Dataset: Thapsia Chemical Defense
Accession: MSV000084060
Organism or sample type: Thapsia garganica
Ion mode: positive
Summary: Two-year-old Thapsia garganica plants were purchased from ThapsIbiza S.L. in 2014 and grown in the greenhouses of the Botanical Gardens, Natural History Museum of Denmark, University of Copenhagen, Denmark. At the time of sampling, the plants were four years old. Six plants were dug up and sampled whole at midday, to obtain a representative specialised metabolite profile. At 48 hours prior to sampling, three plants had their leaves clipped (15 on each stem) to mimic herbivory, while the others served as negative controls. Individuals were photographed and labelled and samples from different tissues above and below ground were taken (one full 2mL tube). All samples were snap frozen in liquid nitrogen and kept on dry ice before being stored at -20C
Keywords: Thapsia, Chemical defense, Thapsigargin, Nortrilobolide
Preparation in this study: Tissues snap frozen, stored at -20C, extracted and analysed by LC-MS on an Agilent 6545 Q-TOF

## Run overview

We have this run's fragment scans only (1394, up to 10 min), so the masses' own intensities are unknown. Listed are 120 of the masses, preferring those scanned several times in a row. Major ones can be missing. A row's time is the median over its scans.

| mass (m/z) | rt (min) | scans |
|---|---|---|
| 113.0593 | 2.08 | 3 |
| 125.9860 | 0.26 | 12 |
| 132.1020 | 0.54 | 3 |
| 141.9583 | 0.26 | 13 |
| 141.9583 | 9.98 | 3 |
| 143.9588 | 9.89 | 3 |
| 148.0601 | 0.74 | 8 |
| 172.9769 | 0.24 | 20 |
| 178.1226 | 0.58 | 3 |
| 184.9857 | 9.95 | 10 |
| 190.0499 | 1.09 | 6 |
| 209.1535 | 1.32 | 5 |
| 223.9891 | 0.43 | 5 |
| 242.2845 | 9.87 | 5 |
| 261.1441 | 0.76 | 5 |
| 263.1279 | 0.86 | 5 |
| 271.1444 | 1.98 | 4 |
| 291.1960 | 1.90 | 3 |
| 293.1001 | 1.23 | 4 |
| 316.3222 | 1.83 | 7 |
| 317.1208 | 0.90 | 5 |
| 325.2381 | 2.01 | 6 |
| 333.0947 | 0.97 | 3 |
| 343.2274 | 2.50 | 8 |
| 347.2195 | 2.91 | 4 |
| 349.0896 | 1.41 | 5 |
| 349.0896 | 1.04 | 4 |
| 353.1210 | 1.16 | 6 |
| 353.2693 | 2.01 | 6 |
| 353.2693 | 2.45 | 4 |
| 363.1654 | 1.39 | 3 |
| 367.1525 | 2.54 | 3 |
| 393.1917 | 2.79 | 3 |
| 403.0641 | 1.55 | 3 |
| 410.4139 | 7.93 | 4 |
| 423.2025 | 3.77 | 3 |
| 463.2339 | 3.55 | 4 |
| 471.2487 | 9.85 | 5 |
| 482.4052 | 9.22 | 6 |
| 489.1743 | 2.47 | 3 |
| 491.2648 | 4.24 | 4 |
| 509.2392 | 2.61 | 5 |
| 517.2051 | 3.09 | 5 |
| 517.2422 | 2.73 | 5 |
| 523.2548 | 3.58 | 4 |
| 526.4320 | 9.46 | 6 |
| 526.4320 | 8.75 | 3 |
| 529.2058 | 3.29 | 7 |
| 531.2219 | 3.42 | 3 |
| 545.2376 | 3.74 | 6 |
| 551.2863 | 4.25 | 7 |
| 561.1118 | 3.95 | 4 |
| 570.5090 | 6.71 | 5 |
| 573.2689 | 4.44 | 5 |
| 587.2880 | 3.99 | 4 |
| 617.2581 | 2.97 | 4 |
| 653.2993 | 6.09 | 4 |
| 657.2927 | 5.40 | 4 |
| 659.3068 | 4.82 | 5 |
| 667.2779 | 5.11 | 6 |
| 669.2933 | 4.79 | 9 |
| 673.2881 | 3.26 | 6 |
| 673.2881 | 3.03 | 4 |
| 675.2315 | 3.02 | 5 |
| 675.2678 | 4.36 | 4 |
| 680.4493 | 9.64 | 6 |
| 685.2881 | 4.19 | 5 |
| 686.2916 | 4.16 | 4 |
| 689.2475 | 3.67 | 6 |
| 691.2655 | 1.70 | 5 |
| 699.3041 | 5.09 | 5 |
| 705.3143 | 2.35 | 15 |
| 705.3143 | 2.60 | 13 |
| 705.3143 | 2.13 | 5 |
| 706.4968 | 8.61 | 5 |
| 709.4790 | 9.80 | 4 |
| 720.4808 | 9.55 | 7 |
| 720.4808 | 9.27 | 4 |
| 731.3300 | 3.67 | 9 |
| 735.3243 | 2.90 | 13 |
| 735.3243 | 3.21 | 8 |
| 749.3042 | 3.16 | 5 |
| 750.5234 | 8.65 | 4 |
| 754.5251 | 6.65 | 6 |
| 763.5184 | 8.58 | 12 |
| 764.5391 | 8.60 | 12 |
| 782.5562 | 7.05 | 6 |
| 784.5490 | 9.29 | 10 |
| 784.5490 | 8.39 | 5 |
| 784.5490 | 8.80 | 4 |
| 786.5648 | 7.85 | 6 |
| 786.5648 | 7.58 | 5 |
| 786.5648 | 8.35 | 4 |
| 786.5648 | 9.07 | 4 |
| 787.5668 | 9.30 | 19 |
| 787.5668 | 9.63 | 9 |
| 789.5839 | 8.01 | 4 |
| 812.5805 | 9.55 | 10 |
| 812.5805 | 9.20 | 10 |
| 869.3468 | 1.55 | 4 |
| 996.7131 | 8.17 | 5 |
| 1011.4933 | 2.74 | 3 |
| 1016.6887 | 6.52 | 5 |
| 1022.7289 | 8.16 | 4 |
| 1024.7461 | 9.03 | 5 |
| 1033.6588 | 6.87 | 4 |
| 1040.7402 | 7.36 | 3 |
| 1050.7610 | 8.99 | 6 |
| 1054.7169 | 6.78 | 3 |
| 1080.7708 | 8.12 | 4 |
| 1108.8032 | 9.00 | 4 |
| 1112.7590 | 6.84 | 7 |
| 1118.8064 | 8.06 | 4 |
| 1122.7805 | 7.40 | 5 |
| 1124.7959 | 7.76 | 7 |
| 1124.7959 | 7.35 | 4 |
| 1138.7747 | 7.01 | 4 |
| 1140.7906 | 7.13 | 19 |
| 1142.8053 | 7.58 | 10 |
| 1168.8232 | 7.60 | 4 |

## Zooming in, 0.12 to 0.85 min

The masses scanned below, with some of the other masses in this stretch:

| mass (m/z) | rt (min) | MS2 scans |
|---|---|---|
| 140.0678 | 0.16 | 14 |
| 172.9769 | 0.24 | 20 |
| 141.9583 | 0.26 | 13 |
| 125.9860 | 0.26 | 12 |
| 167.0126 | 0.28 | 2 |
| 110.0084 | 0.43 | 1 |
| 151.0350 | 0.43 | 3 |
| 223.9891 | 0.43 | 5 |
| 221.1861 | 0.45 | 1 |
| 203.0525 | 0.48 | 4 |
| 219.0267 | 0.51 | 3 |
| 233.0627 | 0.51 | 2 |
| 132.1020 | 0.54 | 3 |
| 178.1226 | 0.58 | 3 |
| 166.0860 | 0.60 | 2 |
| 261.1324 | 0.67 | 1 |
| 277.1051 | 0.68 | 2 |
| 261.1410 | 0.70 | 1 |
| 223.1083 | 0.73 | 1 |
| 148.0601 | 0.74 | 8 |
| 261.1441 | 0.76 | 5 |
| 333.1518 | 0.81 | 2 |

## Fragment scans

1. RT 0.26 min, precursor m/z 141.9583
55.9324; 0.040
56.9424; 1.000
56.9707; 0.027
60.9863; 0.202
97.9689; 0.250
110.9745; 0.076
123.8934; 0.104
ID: Reads as inorganic or metal-containing ion. A better scan would help confirm this. (p = 0.78)

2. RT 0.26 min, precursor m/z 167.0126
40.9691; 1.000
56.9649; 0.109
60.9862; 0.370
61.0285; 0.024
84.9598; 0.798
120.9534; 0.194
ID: Reads as inorganic or metal-containing ion. (p = 0.80)

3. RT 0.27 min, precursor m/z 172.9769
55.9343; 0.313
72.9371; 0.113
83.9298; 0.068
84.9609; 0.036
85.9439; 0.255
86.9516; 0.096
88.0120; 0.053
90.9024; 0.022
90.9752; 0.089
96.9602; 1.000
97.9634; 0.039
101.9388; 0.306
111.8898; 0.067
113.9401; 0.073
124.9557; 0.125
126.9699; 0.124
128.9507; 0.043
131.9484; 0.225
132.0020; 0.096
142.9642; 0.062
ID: Reads as inorganic or metal-containing ion. (p = 0.80)

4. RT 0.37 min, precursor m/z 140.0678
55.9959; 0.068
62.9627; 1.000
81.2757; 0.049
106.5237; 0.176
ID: Reads as inorganic or metal-containing ion. A better scan would help confirm this. (p = 0.69)

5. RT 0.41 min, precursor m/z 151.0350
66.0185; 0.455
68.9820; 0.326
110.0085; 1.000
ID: Tentative composition C3H7N2O5+. This ion alone may not settle the call. (p = 0.73).
Fragment ions:
  110.0085 = CH4NO5+ loss of C2H3N

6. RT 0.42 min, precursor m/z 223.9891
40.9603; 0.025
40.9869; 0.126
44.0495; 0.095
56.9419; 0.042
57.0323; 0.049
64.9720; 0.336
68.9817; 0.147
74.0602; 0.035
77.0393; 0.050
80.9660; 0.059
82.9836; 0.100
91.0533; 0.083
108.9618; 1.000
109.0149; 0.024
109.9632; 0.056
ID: Reads as inorganic or metal-containing ion. (p = 0.80)

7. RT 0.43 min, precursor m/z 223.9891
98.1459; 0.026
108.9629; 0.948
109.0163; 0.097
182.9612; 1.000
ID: Reads as inorganic or metal-containing ion. A better scan would help confirm this. (p = 0.78)

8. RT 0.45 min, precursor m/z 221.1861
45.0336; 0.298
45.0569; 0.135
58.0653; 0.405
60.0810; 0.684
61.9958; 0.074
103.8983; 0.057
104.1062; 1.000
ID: Tentative composition C10H25N2O3+. (p = 0.50).
Fragment ions:
  104.1062 = C5H14NO+
  60.0810 = C3H10N+
  58.0653 = C3H8N+
  45.0336 = C2H5O+

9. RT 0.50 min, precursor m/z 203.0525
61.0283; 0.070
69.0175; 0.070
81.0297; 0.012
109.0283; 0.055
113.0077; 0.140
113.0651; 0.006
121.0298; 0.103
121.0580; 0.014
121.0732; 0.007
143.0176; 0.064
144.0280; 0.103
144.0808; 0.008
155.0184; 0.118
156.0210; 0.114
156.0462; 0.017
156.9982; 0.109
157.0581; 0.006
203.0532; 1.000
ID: Tentative composition C6H12NaO6+. Possibly formed in the source.

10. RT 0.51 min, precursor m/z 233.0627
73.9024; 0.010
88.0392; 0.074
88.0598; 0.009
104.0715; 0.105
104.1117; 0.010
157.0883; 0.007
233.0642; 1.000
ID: By mass alone: 88.0392 C3H6NO2+.

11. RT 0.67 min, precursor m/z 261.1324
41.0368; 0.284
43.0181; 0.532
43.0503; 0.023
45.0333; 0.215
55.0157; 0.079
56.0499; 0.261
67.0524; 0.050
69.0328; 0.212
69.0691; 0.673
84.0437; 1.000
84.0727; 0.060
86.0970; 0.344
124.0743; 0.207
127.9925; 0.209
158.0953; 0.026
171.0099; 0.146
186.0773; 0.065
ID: By mass alone: 86.0970 C5H12N+, 84.0437 C4H6NO+, 69.0691 C5H9+, 56.0499 C3H6N+, 45.0333 C2H5O+, 43.0181 C2H3O+.

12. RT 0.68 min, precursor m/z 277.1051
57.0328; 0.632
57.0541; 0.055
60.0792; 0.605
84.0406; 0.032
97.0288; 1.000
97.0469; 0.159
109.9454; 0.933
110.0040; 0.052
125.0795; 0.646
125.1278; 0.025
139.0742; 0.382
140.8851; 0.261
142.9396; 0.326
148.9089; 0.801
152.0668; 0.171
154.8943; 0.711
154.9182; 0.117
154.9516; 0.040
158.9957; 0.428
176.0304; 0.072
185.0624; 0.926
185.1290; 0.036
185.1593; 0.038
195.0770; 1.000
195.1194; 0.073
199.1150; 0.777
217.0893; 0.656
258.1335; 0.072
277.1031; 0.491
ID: By mass alone: 97.0288 C5H5O2+, 57.0328 C3H5O+.

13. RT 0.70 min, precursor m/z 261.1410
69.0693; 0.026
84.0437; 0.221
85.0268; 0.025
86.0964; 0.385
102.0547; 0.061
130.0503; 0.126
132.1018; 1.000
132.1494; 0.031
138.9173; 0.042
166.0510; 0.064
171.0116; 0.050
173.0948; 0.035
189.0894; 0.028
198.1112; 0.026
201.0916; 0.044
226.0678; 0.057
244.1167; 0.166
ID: By mass alone: 86.0964 C5H12N+.

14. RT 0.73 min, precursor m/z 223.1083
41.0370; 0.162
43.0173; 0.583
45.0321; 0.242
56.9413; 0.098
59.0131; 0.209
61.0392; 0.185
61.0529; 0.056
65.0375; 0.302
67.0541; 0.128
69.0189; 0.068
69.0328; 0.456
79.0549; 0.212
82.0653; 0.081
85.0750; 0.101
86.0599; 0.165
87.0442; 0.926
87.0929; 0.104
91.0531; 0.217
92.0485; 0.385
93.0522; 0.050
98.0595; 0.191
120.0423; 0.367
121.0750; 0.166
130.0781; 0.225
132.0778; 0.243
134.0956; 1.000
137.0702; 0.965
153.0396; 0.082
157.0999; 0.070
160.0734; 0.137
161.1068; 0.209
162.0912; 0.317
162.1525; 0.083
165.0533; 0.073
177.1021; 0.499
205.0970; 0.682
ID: C11H15N2O3+; most likely C11H14N2O3 as [M+H]+. No structure assigned. (p = 0.84).
Fragment ions:
  205.0970 = C11H13N2O2+ loss of H2O
  177.1021 = C10H13N2O+ loss of CH2O2
  165.0533 = C9H9O3+ loss of C2H6N2
  162.0912 = C10H12NO+ loss of CH3NO2
  161.1068 = C10H13N2+ loss of CH2O3
  137.0702 = C7H9N2O+ loss of C4H6O2
  134.0956 = C9H12N+ loss of C2H3NO3
  130.0781 = C10H10+•
  121.0750 = C7H9N2+
  98.0595 = C5H8NO+
  92.0485 = C6H6N+
  91.0531 = C7H7+
  87.0442 = C4H7O2+
  86.0599 = C4H8NO+
  85.0750 = C4H9N2+
  82.0653 = C5H8N+
  79.0549 = C6H7+
  69.0328 = C4H5O+
  67.0541 = C5H7+
  65.0375 = C5H5+
  59.0131 = C2H3O2+
  43.0173 = C2H3O+

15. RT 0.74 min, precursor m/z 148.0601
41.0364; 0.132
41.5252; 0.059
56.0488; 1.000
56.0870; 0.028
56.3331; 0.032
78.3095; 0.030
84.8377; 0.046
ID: Ion formula C5H10NO4+; adduct and structure open. Possibly formed in the source. (p = 1.00).
Fragment ions:
  56.0488 = C3H6N+ loss of C2H4O4

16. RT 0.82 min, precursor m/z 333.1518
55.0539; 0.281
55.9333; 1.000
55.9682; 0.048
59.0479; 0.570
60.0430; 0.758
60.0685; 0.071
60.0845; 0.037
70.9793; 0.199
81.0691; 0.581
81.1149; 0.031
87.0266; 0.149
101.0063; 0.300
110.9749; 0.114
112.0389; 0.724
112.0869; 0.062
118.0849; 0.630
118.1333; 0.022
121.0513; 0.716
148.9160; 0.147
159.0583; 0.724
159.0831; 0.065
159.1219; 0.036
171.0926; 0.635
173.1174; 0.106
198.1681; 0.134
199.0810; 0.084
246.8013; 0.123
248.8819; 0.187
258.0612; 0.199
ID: By mass alone: 118.0849 C5H12NO2+, 112.0389 C5H6NO2+, 59.0479 C3H7O+, 55.0539 C4H7+.

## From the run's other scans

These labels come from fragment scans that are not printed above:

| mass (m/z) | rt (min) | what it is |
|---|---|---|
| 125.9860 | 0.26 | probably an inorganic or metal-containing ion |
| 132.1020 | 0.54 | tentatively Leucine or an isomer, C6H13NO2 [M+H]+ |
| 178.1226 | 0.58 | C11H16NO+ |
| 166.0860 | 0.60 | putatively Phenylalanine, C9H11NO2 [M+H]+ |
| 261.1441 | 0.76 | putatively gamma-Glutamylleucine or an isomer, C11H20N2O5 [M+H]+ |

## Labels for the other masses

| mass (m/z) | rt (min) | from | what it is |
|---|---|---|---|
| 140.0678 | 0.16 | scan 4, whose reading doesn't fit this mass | unlabelled |
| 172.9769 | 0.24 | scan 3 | probably an inorganic or metal-containing ion |
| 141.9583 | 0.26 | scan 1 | probably an inorganic or metal-containing ion |
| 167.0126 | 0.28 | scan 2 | probably an inorganic or metal-containing ion |
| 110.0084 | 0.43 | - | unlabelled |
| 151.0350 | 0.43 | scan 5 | tentatively C3H7N2O5+ |
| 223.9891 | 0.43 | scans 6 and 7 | probably an inorganic or metal-containing ion |
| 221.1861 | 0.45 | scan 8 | tentatively C10H25N2O3+ |
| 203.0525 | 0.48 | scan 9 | tentatively C6H12NaO6+ |
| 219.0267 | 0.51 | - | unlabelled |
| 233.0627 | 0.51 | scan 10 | unlabelled |
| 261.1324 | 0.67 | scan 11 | unlabelled |
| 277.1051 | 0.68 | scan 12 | unlabelled |
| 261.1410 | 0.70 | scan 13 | unlabelled |
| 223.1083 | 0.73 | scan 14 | probably C11H14N2O3 [M+H]+ |
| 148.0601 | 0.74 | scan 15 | C5H10NO4+ |
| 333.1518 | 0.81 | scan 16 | unlabelled |